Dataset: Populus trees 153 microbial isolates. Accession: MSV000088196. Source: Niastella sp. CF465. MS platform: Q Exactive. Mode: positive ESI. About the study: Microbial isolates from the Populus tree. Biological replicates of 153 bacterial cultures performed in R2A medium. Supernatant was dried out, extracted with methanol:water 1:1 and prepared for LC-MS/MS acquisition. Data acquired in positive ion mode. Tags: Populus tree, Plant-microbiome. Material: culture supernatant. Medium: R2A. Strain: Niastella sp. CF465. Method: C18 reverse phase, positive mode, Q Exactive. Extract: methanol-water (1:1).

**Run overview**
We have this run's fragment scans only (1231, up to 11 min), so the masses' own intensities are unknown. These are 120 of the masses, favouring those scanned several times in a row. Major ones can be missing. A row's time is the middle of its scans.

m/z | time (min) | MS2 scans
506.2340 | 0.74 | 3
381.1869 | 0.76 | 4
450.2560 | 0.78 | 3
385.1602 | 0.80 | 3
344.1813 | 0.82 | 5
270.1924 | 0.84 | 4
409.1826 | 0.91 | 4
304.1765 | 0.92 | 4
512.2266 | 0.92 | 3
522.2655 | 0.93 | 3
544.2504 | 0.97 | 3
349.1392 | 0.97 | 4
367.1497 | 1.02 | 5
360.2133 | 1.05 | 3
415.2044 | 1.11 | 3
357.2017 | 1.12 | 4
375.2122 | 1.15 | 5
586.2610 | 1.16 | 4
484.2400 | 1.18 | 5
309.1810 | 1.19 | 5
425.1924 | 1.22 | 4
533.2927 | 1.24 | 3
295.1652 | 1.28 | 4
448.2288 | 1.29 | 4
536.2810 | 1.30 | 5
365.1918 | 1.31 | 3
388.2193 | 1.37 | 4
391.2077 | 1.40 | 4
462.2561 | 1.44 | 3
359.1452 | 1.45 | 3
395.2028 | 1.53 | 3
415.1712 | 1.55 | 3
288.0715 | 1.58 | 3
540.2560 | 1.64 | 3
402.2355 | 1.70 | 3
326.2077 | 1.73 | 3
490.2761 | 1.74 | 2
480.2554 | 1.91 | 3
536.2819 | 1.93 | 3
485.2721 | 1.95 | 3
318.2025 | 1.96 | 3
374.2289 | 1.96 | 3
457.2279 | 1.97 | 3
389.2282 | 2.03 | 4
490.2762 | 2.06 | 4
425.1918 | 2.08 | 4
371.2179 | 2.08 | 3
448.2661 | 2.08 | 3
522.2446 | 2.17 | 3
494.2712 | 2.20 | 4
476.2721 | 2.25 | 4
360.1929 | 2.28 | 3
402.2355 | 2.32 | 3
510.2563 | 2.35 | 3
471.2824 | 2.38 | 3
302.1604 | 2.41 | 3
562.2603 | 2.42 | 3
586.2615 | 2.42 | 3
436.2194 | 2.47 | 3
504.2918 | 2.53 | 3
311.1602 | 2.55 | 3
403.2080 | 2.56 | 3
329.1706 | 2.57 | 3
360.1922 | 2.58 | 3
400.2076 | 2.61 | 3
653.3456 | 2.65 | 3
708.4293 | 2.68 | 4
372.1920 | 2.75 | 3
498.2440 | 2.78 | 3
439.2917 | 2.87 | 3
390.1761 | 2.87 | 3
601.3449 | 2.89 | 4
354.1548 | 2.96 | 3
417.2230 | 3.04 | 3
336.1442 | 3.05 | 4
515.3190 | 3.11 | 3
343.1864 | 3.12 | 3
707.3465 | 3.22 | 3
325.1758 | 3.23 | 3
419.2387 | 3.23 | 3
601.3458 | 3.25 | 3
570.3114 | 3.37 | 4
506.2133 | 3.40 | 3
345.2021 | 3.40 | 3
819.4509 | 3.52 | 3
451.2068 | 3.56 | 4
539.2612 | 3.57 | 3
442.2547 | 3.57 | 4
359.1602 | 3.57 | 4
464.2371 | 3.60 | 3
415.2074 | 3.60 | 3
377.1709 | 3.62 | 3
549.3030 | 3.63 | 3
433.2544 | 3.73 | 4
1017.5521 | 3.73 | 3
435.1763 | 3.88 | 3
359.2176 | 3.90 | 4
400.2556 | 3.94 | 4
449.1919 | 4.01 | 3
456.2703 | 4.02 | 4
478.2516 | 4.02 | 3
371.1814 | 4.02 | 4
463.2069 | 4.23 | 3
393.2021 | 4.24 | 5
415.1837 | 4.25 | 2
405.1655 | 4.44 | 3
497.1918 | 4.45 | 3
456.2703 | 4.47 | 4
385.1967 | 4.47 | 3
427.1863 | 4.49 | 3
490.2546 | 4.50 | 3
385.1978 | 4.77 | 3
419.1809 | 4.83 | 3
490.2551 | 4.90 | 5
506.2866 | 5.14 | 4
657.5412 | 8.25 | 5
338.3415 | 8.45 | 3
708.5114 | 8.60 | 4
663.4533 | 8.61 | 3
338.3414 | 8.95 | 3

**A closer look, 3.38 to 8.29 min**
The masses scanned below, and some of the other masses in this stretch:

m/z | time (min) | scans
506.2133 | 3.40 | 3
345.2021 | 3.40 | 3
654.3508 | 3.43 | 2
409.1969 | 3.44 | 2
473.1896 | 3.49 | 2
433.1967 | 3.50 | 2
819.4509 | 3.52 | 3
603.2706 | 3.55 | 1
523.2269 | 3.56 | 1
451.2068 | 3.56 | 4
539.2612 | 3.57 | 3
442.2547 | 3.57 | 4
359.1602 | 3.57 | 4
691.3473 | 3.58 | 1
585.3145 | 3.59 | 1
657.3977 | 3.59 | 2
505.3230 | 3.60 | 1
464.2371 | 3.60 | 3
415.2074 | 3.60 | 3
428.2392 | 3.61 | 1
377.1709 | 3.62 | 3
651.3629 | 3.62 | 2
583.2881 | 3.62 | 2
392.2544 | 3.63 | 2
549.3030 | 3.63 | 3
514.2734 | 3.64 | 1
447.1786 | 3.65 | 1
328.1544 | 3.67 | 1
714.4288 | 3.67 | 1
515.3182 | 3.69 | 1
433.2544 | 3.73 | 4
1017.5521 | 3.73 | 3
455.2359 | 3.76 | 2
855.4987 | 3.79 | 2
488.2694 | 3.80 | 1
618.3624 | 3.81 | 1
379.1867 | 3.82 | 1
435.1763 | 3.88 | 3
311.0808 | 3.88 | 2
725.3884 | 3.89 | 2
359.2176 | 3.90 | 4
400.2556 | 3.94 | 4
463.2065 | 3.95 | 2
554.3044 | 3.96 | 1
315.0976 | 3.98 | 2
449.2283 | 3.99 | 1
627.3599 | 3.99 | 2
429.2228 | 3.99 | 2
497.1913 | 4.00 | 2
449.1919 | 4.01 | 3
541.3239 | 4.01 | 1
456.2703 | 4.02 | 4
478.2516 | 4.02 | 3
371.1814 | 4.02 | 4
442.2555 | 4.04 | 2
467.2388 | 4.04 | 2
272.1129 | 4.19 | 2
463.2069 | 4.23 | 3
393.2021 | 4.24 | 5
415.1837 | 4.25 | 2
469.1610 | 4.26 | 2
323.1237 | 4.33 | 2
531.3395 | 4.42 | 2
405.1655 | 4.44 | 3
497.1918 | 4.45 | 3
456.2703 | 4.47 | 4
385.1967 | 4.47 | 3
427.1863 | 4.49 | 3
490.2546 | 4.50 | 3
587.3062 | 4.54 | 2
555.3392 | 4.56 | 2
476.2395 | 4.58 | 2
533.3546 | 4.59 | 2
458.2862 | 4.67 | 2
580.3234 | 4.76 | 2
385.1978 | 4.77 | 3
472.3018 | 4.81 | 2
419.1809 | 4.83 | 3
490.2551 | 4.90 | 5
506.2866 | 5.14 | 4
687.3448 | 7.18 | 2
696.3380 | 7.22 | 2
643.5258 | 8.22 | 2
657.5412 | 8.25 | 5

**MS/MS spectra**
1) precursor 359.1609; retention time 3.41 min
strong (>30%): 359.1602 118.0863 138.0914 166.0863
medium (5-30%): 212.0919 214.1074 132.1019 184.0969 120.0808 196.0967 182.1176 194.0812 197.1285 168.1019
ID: Ion C19H23N2O5+, likely [M+H]+ of C19H22N2O5; structure open.
Peak formulas, by exact mass:
- m/z 118.0863 C5H12NO2+
- m/z 132.1019 C6H14NO2+
- m/z 138.0914 C8H12NO+
- m/z 166.0863 C9H12NO2+
- m/z 168.1019 C9H14NO2+
- m/z 182.1176 C10H16NO2+
- m/z 184.0969 C9H14NO3+
- m/z 194.0812 C10H12NO3+
- m/z 196.0967 C10H14NO3+
- m/z 197.1285 C10H17N2O2+
- m/z 212.0919 C10H14NO4+
- m/z 214.1074 C10H16NO4+
- m/z 359.1602 precursor

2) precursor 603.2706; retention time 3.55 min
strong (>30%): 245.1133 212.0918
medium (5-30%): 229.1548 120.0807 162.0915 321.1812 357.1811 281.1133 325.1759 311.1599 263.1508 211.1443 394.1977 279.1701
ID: Formula candidates: C34H39N2O8+ 0.13. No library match.

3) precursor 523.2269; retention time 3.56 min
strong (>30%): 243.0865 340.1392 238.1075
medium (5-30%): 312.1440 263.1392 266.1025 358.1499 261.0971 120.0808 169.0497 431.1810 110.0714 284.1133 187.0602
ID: By mass alone: 169.0497 C8H9O4+, 110.0714 C5H8N3+. Formula: undetermined. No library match.

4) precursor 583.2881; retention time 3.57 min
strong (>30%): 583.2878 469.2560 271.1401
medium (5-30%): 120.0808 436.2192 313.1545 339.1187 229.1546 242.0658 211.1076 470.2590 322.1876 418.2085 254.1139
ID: Ion C29H39N6O7+, likely [M+H]+ of C29H38N6O7; structure open.
Peak formulas, by exact mass:
- m/z 211.1076 C10H15N2O3+
- m/z 229.1546 C11H21N2O3+
- m/z 242.0658 C10H12NO6+
- m/z 254.1139 C11H16N3O4+
- m/z 271.1401 C11H19N4O4+
- m/z 313.1545 C18H21N2O3+
- m/z 339.1187 C15H19N2O7+
- m/z 418.2085 C20H28N5O5+
- m/z 436.2192 C20H30N5O6+
- m/z 469.2560 C24H33N6O4+
- m/z 583.2878 precursor

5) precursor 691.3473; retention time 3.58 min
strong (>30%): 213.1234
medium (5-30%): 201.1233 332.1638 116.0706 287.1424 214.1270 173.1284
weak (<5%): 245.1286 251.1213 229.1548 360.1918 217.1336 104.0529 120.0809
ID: Best ion formula, uncertain: C33H51N6O8S+.
Peak formulas, by exact mass:
- m/z 116.0706 C5H10NO2+
- m/z 173.1284 C8H17N2O2+
- m/z 201.1233 C9H17N2O3+
- m/z 213.1234 C10H17N2O3+
- m/z 245.1286 C14H17N2O2+

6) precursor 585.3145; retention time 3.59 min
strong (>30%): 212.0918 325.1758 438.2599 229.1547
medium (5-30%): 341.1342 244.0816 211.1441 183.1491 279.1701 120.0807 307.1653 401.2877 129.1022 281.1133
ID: Best ion formula, uncertain: C27H45N4O10+. The call may need more than this one scan.
Peak formulas, by exact mass:
- m/z 183.1491 C10H19N2O+
- m/z 211.1441 C11H19N2O2+
- m/z 212.0918 C10H14NO4+
- m/z 229.1547 C11H21N2O3+
- m/z 244.0816 C10H14NO6+
- m/z 279.1701 C15H23N2O3+
- m/z 281.1133 C13H17N2O5+
- m/z 307.1653 C16H23N2O4+
- m/z 325.1758 C16H25N2O5+
- m/z 341.1342 C15H21N2O7+
- m/z 438.2599 C22H36N3O6+

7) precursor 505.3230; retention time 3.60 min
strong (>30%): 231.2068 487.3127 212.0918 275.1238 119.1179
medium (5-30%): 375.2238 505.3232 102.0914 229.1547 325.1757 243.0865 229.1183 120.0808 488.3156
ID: Ion C23H45N4O8+, likely [M+H]+ of C23H44N4O8; structure open. Class: Fatty Acyls.
Peak formulas, by exact mass:
- m/z 102.0914 C5H12NO+
- m/z 119.1179 C5H15N2O+
- m/z 212.0918 C10H14NO4+
- m/z 229.1183 C10H17N2O4+
- m/z 229.1547 C11H21N2O3+
- m/z 231.2068 C12H27N2O2+
- m/z 243.0865 C11H15O6+
- m/z 275.1238 C11H19N2O6+
- m/z 375.2238 C16H31N4O6+
- m/z 487.3127 C23H43N4O7+ (H2O lost)
- m/z 505.3232 precursor

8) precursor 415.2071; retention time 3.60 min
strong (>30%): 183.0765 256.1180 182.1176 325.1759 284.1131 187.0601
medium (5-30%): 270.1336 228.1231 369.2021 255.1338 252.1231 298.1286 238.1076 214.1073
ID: Ion C19H31N2O8+, likely [M+H]+ of C19H30N2O8; structure open. Class: Carboxylic acids and derivatives.
Peak formulas, by exact mass:
- m/z 182.1176 C10H16NO2+
- m/z 183.0765 C8H11N2O3+
- m/z 187.0601 C8H11O5+
- m/z 214.1073 C10H16NO4+
- m/z 228.1231 C11H18NO4+
- m/z 238.1076 C12H16NO4+
- m/z 252.1231 C13H18NO4+
- m/z 255.1338 C12H19N2O4+
- m/z 256.1180 C12H18NO5+
- m/z 270.1336 C13H20NO5+
- m/z 284.1131 C13H18NO6+
- m/z 298.1286 C14H20NO6+
- m/z 325.1759 C16H25N2O5+ (C3H6O3 lost)
- m/z 369.2021 C18H29N2O6+ (CH2O2 lost)

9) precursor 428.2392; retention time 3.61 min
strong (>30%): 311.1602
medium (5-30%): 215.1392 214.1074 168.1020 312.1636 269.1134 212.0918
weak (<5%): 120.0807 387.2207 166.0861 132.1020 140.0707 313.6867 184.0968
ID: Ion C20H34N3O7+, likely [M+H]+ of C20H33N3O7; structure open.
Peak formulas, by exact mass:
- m/z 132.1020 C6H14NO2+
- m/z 166.0861 C9H12NO2+
- m/z 168.1020 C9H14NO2+
- m/z 212.0918 C10H14NO4+
- m/z 214.1074 C10H16NO4+
- m/z 215.1392 C10H19N2O3+
- m/z 269.1134 C12H17N2O5+
- m/z 311.1602 C15H23N2O5+

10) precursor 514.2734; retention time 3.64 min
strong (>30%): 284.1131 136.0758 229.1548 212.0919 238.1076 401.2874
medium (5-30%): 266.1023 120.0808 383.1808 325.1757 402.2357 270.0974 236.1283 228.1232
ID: By mass alone: 136.0758 C8H10NO+. Formula: undetermined. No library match.

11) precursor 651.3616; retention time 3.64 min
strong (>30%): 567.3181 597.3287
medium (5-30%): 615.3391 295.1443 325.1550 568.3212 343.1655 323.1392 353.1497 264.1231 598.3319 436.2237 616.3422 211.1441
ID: Mass differences fit 2 H2O to 615.3391, 3 H2O to 597.3287. Formula: undetermined. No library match.

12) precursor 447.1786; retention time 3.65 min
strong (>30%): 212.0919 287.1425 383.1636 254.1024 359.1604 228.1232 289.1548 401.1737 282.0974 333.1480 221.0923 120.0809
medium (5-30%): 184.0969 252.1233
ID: Probably not a sample metabolite as such: calcium adduct ion, CaC15H36N2O8Cl+.

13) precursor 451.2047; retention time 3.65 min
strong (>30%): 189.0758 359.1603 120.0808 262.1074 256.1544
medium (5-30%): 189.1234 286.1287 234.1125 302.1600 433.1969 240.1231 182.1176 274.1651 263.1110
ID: Ion C20H32N2NaO8+, likely [M+Na]+ of C20H32N2O8; structure open. This ion alone may not settle the call.
Peak formulas, by exact mass:
- m/z 182.1176 C10H16NO2+
- m/z 189.0758 C8H13O5+
- m/z 189.1234 C8H17N2O3+
- m/z 234.1125 C13H16NO3+
- m/z 240.1231 C12H18NO4+
- m/z 256.1544 C13H22NO4+
- m/z 262.1074 C14H16NO4+
- m/z 274.1651 C13H24NO5+
- m/z 286.1287 C13H20NO6+
- m/z 302.1600 C14H24NO6+
- m/z 359.1603 C19H23N2O5+

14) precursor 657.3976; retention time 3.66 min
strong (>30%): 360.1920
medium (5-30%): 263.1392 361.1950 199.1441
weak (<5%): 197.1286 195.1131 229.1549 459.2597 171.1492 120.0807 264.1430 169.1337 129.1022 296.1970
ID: Likely CC(C)C(N)C(=O)NC(C(=O)NC(C(=O)N1CCCC1C(=O)N1CCCC1C(=O)NC(Cc1ccccc1)C(=O)O)C(C)C)C(C)C or a close isomer (C34H52N6O7, [M+H]+). Class: Polypeptides.
Peak formulas, by exact mass:
- m/z 197.1286 C10H17N2O2+
- m/z 199.1441 C10H19N2O2+
- m/z 263.1392 C14H19N2O3+
- m/z 360.1920 C19H26N3O4+

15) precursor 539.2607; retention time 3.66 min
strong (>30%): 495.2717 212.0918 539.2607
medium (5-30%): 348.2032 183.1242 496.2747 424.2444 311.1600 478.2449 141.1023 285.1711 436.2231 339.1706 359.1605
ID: Ion C27H35N6O6+, likely [M+H]+ of C27H34N6O6; structure open.
Peak formulas, by exact mass:
- m/z 141.1023 C7H13N2O+
- m/z 183.1242 C8H15N4O+
- m/z 212.0918 C10H14NO4+
- m/z 285.1711 C16H21N4O+
- m/z 311.1600 C15H23N2O5+
- m/z 339.1706 C20H23N2O3+
- m/z 348.2032 C17H26N5O3+
- m/z 436.2231 C25H30N3O4+
- m/z 478.2449 C26H32N5O4+ (CH3NO2 lost)
- m/z 495.2717 C26H35N6O4+ (CO2 lost)
- m/z 539.2607 precursor

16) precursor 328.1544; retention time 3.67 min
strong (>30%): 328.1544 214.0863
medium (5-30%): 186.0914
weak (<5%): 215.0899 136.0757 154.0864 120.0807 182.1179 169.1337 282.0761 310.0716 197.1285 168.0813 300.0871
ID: Ion C19H22NO4+, likely [M+H]+ of C19H21NO4; structure open.
Peak formulas, by exact mass:
- m/z 186.0914 C12H12NO+
- m/z 214.0863 C13H12NO2+
- m/z 328.1544 precursor

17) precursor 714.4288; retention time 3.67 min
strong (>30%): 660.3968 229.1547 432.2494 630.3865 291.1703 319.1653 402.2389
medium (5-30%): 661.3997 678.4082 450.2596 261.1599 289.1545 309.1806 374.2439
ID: Mass differences fit 2 H2O to 678.4082, 3 H2O to 660.3968. Formula: undetermined. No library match.

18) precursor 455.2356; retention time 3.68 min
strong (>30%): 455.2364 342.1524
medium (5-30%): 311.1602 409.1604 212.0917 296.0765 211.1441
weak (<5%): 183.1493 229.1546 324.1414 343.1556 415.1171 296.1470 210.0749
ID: Ion C20H36N2NaO8+, likely [M+Na]+ of C20H36N2O8; structure open. This ion alone may not settle the call.
Peak formulas, by exact mass:
- m/z 183.1493 C10H19N2O+
- m/z 211.1441 C11H19N2O2+
- m/z 212.0917 C10H14NO4+
- m/z 229.1546 C11H21N2O3+
- m/z 296.1470 C13H23NNaO5+
- m/z 311.1602 C15H23N2O5+
- m/z 324.1414 C14H23NNaO6+
- m/z 342.1524 C14H25NNaO7+
- m/z 455.2364 precursor

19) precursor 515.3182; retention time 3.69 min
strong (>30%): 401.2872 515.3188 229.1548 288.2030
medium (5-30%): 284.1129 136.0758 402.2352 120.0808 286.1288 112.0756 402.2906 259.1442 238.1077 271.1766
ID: Ion C23H43N6O7+, likely [M+H]+ of C23H42N6O7; structure open.
Peak formulas, by exact mass:
- m/z 112.0756 C6H10NO+
- m/z 136.0758 C8H10NO+
- m/z 229.1548 C11H21N2O3+
- m/z 238.1077 C12H16NO4+
- m/z 259.1442 C15H19N2O2+
- m/z 271.1766 C12H23N4O3+
- m/z 284.1129 C13H18NO6+
- m/z 286.1288 C13H20NO6+
- m/z 288.2030 C12H26N5O3+
- m/z 401.2872 C18H37N6O4+
- m/z 402.2352 C17H32N5O6+
- m/z 515.3188 precursor

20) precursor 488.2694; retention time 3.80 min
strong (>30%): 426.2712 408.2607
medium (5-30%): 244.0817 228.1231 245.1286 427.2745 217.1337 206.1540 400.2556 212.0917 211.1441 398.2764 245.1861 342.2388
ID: Formula: undetermined. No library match.

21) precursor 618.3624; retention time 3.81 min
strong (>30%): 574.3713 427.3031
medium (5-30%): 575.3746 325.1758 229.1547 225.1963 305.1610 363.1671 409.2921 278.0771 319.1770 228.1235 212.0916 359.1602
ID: Best ion formula, uncertain: C30H48N7O7+.
Peak formulas, by exact mass:
- m/z 212.0916 C10H14NO4+
- m/z 225.1963 C13H25N2O+
- m/z 228.1235 C11H18NO4+
- m/z 229.1547 C11H21N2O3+
- m/z 278.0771 C12H12N3O5+
- m/z 305.1610 C15H21N4O3+
- m/z 319.1770 C16H23N4O3+
- m/z 325.1758 C16H25N2O5+
- m/z 359.1602 C19H23N2O5+
- m/z 363.1671 C17H23N4O5+
- m/z 427.3031 C20H39N6O4+
- m/z 574.3713 C29H48N7O5+ (CO2 lost)

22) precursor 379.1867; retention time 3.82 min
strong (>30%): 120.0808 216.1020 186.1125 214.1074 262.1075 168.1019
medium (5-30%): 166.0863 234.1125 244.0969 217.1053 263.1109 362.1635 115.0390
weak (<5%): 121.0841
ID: Ion C19H27N2O6+, likely [M+H]+ of C19H26N2O6; structure open. Class: Carboxylic acids and derivatives.
Peak formulas, by exact mass:
- m/z 115.0390 C5H7O3+
- m/z 166.0863 C9H12NO2+
- m/z 168.1019 C9H14NO2+
- m/z 186.1125 C9H16NO3+
- m/z 214.1074 C10H16NO4+
- m/z 216.1020 C13H14NO2+
- m/z 234.1125 C13H16NO3+
- m/z 244.0969 C14H14NO3+
- m/z 262.1075 C14H16NO4+

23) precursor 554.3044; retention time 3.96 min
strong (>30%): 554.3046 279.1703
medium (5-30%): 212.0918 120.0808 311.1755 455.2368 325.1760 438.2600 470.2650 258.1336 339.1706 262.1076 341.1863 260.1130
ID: Ion C25H45N3NaO9+, likely [M+Na]+ of C25H45N3O9; structure open. This ion alone may not settle the call.
Peak formulas, by exact mass:
- m/z 212.0918 C10H14NO4+
- m/z 258.1336 C12H20NO5+
- m/z 260.1130 C11H18NO6+
- m/z 262.1076 C14H16NO4+
- m/z 279.1703 C15H23N2O3+
- m/z 325.1760 C16H25N2O5+
- m/z 438.2600 C22H36N3O6+
- m/z 455.2368 C20H36N2NaO8+ (C5H9NO lost)
- m/z 554.3046 precursor

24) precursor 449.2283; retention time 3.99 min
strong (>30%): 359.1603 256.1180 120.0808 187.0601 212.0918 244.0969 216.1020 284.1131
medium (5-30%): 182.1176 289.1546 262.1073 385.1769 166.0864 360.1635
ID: Ion C23H33N2O7+, likely [M+H]+ of C23H32N2O7; structure open.
Peak formulas, by exact mass:
- m/z 166.0864 C9H12NO2+
- m/z 182.1176 C10H16NO2+
- m/z 187.0601 C8H11O5+
- m/z 212.0918 C10H14NO4+
- m/z 216.1020 C13H14NO2+
- m/z 244.0969 C14H14NO3+
- m/z 256.1180 C12H18NO5+
- m/z 262.1073 C14H16NO4+
- m/z 284.1131 C13H18NO6+
- m/z 289.1546 C16H21N2O3+
- m/z 359.1603 C19H23N2O5+ (C4H10O2 lost)
- m/z 385.1769 C21H25N2O5+

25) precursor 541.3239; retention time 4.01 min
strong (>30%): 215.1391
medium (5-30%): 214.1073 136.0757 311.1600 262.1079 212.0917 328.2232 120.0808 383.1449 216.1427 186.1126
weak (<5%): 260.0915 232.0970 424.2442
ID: Ion C26H45N4O8+, likely [M+H]+ of C26H44N4O8; structure open.
Peak formulas, by exact mass:
- m/z 136.0757 C8H10NO+
- m/z 186.1126 C9H16NO3+
- m/z 212.0917 C10H14NO4+
- m/z 214.1073 C10H16NO4+
- m/z 215.1391 C10H19N2O3+
- m/z 232.0970 C13H14NO3+
- m/z 260.0915 C14H14NO4+
- m/z 262.1079 C14H16NO4+
- m/z 311.1600 C15H23N2O5+
- m/z 328.2232 C16H30N3O4+
- m/z 383.1449 C17H23N2O8+

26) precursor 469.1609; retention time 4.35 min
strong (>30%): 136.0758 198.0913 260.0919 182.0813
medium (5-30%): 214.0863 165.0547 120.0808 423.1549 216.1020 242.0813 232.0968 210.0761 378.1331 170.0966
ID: Best ion formula, uncertain: C24H25N2O8+.
Peak formulas, by exact mass:
- m/z 136.0758 C8H10NO+
- m/z 165.0547 C9H9O3+
- m/z 170.0966 C12H12N+
- m/z 182.0813 C9H12NO3+
- m/z 198.0913 C13H12NO+
- m/z 210.0761 C10H12NO4+
- m/z 214.0863 C13H12NO2+
- m/z 216.1020 C13H14NO2+
- m/z 232.0968 C13H14NO3+
- m/z 242.0813 C14H12NO3+
- m/z 260.0919 C14H14NO4+
- m/z 378.1331 C22H20NO5+ (C2H5NO3 lost)
- m/z 423.1549 C23H23N2O6+ (CH2O2 lost)

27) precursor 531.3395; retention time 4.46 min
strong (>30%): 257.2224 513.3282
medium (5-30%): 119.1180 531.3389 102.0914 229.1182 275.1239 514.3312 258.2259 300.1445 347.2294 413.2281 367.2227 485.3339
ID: Ion C25H47N4O8+, likely [M+H]+ of C25H46N4O8; structure open.
Peak formulas, by exact mass:
- m/z 102.0914 C5H12NO+
- m/z 119.1180 C5H15N2O+
- m/z 229.1182 C10H17N2O4+
- m/z 257.2224 C14H29N2O2+
- m/z 275.1239 C11H19N2O6+
- m/z 300.1445 C14H22NO6+
- m/z 347.2294 C15H31N4O5+
- m/z 367.2227 C19H31N2O5+
- m/z 413.2281 C20H33N2O7+
- m/z 485.3339 C24H45N4O6+ (CH2O2 lost)
- m/z 513.3282 C25H45N4O7+ (H2O lost)
- m/z 531.3389 precursor

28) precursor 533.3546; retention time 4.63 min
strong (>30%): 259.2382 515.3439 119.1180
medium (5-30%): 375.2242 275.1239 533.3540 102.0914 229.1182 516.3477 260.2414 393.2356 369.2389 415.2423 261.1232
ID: Ion C25H49N4O8+, likely [M+H]+ of C25H48N4O8; structure open. Class: Fatty Acyls.
Peak formulas, by exact mass:
- m/z 102.0914 C5H12NO+
- m/z 119.1180 C5H15N2O+
- m/z 229.1182 C10H17N2O4+
- m/z 259.2382 C14H31N2O2+
- m/z 261.1232 C14H17N2O3+
- m/z 275.1239 C11H19N2O6+
- m/z 369.2389 C19H33N2O5+
- m/z 375.2242 C16H31N4O6+
- m/z 393.2356 C16H33N4O7+
- m/z 515.3439 C25H47N4O7+ (H2O lost)
- m/z 533.3540 precursor

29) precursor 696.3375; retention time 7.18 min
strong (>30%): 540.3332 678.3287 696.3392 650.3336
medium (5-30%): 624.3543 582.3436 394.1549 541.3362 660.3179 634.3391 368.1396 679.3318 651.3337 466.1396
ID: C37H45F3N5O5+ fits the precursor's mass; [M+H]+ of C37H44F3N5O5. Structure not assigned.
Peak formulas, by exact mass:
- m/z 624.3543 C35H45F3N5O2+ (C2O3 lost)
- m/z 650.3336 C36H43F3N5O3+ (CH2O2 lost)
- m/z 651.3337 C36H45F2N4O5+ (CFN lost)
- m/z 660.3179 C37H41F3N5O3+ (2 H2O lost)
- m/z 678.3287 C37H43F3N5O4+ (H2O lost)
- m/z 696.3392 precursor

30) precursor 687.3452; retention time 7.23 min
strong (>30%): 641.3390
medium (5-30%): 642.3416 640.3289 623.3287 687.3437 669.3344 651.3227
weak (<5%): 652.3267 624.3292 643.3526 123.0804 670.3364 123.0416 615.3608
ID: Ion C33H45F2N8O6+; neutral C33H44F2N8O6, RDBE 15; structure open.
Peak formulas, by exact mass:
- m/z 623.3287 C32H41F2N8O3+ (CH2O2 + H2O lost)
- m/z 640.3289 C32H42F2N8O4+•
- m/z 641.3390 C32H43F2N8O4+ (CH2O2 lost)
- m/z 651.3227 C33H41F2N8O4+ (2 H2O lost)
- m/z 669.3344 C33H43F2N8O5+ (H2O lost)
- m/z 687.3437 precursor

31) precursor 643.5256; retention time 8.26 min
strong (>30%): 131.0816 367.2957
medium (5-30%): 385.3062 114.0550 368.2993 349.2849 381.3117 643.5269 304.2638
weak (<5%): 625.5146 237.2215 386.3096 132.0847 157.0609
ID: Ion C36H71N2O7+, likely [M+H]+ of C36H70N2O7; structure open.
Peak formulas, by exact mass:
- m/z 114.0550 C5H8NO2+
- m/z 131.0816 C5H11N2O2+
- m/z 237.2215 C16H29O+
- m/z 304.2638 C20H34NO+
- m/z 349.2849 C21H37N2O2+
- m/z 367.2957 C21H39N2O3+
- m/z 381.3117 C22H41N2O3+
- m/z 385.3062 C21H41N2O4+
- m/z 625.5146 C36H69N2O6+ (H2O lost)
- m/z 643.5269 precursor

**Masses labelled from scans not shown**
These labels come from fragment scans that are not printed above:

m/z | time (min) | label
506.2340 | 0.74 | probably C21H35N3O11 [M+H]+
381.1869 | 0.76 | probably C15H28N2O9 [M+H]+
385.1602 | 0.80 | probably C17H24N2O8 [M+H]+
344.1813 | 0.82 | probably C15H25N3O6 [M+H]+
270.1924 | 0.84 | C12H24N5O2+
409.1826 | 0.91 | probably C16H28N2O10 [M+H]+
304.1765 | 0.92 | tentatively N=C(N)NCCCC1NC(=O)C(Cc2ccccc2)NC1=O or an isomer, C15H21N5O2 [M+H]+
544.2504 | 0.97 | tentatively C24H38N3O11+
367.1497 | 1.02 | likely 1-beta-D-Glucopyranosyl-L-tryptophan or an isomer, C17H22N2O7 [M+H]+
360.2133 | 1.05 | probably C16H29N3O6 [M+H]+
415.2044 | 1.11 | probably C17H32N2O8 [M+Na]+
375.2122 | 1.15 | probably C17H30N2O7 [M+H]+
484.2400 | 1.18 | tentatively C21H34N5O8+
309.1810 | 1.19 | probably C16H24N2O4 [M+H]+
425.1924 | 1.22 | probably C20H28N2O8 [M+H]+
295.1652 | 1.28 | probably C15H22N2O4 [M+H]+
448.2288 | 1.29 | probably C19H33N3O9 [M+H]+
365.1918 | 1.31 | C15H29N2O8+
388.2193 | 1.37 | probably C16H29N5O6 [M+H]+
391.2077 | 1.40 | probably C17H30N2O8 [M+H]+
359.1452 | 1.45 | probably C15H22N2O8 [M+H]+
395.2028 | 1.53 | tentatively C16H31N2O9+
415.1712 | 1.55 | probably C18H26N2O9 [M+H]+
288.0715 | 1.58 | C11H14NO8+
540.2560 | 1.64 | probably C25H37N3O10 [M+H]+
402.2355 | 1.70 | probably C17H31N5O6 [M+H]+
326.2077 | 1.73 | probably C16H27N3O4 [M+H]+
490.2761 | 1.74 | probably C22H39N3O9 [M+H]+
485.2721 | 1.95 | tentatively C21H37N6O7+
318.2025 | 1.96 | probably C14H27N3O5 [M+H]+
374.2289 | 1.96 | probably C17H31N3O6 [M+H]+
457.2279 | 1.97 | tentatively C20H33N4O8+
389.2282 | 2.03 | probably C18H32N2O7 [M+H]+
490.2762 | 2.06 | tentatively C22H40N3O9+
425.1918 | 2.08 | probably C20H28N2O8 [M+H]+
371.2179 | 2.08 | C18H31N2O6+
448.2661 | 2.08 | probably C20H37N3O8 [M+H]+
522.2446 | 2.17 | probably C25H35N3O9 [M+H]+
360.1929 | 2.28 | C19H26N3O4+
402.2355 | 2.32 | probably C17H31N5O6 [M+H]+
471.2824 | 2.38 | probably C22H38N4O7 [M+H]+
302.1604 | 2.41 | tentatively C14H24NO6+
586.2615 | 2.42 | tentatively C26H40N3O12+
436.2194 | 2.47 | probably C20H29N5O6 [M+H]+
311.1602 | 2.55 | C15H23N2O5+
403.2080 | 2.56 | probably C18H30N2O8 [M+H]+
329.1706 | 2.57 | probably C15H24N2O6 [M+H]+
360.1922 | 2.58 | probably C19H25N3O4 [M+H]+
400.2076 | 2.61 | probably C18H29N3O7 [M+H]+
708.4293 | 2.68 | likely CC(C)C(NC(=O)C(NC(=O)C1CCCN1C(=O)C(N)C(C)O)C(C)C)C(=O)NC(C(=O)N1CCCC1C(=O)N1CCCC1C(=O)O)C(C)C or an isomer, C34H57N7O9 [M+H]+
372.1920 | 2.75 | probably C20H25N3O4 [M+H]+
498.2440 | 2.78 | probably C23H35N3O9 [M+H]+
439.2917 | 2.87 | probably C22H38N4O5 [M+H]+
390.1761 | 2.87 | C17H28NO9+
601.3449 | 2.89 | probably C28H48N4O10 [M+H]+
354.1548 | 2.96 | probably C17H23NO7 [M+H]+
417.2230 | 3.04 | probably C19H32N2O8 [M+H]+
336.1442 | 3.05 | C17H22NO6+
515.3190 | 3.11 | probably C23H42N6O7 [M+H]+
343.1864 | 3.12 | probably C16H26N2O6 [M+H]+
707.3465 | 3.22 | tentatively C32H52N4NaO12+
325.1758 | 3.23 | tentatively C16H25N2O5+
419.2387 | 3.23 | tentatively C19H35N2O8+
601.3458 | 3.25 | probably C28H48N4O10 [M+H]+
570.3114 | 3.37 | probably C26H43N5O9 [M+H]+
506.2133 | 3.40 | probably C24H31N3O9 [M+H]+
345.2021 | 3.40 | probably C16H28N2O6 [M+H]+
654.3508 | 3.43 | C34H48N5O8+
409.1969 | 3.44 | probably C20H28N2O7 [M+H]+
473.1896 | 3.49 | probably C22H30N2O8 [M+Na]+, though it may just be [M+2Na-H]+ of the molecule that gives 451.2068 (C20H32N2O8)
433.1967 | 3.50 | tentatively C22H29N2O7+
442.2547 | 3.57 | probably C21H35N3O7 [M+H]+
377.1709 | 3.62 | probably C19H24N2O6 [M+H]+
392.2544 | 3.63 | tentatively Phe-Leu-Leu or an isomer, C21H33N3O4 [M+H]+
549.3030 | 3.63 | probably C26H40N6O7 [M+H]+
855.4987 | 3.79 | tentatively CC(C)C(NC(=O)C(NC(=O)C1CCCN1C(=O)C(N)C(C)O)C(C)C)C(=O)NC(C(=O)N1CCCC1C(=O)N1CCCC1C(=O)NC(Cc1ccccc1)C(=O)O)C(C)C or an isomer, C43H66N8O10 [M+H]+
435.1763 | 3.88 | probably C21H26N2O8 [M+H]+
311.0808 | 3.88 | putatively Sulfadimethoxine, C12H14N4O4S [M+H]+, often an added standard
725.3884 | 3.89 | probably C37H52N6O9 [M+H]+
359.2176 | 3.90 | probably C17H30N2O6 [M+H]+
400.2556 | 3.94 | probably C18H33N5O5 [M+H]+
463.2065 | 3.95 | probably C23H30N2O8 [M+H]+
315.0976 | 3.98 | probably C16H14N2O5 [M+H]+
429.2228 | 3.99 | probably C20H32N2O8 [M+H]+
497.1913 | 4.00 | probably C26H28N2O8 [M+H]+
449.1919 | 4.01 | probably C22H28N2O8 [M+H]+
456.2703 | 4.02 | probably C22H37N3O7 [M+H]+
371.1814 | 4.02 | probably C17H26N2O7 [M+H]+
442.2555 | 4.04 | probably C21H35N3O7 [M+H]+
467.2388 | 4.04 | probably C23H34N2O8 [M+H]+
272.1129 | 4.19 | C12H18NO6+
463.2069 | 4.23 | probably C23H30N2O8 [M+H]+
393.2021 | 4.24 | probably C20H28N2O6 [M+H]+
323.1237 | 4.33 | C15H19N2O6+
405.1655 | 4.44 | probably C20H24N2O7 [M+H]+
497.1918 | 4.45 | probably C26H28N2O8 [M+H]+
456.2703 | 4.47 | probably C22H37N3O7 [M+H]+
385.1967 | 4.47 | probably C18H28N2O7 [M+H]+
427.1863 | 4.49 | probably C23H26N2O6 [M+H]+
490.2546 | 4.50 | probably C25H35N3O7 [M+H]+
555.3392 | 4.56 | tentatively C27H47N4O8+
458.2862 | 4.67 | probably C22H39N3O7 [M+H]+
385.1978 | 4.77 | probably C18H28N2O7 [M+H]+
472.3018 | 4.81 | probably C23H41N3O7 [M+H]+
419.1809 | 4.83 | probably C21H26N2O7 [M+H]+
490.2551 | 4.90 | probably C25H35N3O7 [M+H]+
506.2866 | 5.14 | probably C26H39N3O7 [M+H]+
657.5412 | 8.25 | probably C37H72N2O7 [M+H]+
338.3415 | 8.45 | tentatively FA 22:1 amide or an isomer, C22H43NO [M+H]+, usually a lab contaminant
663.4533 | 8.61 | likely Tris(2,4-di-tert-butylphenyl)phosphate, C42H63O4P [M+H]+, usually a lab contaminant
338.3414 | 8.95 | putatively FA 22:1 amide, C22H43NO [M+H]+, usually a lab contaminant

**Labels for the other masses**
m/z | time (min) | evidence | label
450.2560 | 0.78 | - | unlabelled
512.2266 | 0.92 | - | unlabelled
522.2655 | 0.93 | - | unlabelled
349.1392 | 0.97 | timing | probably [M+H-H2O]+ of the molecule that gives 367.1497 (likely 1-beta-D-Glucopyranosyl-L-tryptophan or an isomer)
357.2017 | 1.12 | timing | probably [M+H-H2O]+ of the molecule that gives 375.2122 (C17H30N2O7)
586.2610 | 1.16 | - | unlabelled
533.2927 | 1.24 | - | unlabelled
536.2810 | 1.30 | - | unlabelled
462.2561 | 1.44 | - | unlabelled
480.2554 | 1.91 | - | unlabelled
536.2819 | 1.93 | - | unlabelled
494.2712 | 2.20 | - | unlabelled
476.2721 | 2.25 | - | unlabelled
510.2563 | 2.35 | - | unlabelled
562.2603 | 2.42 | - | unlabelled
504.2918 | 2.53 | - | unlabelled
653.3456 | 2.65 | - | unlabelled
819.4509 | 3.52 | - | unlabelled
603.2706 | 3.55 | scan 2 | unlabelled
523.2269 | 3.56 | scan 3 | unlabelled
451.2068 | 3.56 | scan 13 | probably C20H32N2O8 [M+Na]+
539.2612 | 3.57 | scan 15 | probably C27H34N6O6 [M+H]+
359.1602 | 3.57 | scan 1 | probably C19H22N2O5 [M+H]+
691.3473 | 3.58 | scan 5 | tentatively C33H51N6O8S+
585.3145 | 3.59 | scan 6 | tentatively C27H45N4O10+
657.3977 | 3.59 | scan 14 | likely CC(C)C(N)C(=O)NC(C(=O)NC(C(=O)N1CCCC1C(=O)N1CCCC1C(=O)NC(Cc1ccccc1)C(=O)O)C(C)C)C(C)C or an isomer, C34H52N6O7 [M+H]+
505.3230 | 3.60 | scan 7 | probably C23H44N4O8 [M+H]+
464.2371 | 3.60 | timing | probably [M+Na]+ of the molecule that gives 442.2547 (C21H35N3O7)
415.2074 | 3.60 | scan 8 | probably C19H30N2O8 [M+H]+
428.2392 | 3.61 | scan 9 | probably C20H33N3O7 [M+H]+
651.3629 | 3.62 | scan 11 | unlabelled
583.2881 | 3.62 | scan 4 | probably C29H38N6O7 [M+H]+
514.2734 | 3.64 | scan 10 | unlabelled
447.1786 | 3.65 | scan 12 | probably a calcium adduct ion
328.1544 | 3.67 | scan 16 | probably C19H21NO4 [M+H]+
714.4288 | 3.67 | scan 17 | unlabelled
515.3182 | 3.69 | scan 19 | probably C23H42N6O7 [M+H]+
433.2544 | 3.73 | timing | probably [M+H]+ of the molecule that gives 455.2359 (C20H36N2O8)
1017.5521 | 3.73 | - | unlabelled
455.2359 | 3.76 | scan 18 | probably C20H36N2O8 [M+Na]+
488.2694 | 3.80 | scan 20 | unlabelled
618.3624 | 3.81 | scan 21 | tentatively C30H48N7O7+
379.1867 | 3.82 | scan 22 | probably C19H26N2O6 [M+H]+
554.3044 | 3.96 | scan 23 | probably C25H45N3O9 [M+Na]+
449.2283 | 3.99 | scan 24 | probably C23H32N2O7 [M+H]+
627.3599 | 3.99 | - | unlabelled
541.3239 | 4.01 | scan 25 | probably C26H44N4O8 [M+H]+
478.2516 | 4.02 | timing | probably [M+Na]+ of the molecule that gives 456.2703 (C22H37N3O7)
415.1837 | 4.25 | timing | probably [M+Na]+ of the molecule that gives 393.2021 (C20H28N2O6)
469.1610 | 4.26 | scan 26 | tentatively C24H25N2O8+
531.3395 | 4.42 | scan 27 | probably C25H46N4O8 [M+H]+
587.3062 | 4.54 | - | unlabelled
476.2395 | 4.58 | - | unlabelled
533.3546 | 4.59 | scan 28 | probably C25H48N4O8 [M+H]+
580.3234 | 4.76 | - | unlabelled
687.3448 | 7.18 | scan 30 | C33H45F2N8O6+
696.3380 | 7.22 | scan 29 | probably C37H44F3N5O5 [M+H]+
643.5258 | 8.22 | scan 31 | probably C36H70N2O7 [M+H]+
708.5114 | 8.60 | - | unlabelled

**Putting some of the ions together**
- At 1.02 min, 2 masses probably come from one molecule, likely 1-beta-D-Glucopyranosyl-L-tryptophan or an isomer (C17H22N2O7): 367.1497 [M+H]+ and 349.1392 [M+H-H2O]+.
- At 1.15 min, 2 masses probably come from one molecule, C17H30N2O7: 375.2122 [M+H]+ and 357.2017 [M+H-H2O]+.
- At 3.57 min, 2 masses probably come from one molecule, C21H35N3O7: 442.2547 [M+H]+ and 464.2371 [M+Na]+.
- At 3.76 min, 2 masses probably come from one molecule, C20H36N2O8: 455.2359 [M+Na]+ and 433.2544 [M+H]+.
- At 4.02 min, 2 masses probably come from one molecule, C22H37N3O7: 456.2703 [M+H]+ and 478.2516 [M+Na]+.
- At 4.24 min, 2 masses probably come from one molecule, C20H28N2O6: 393.2021 [M+H]+ and 415.1837 [M+Na]+.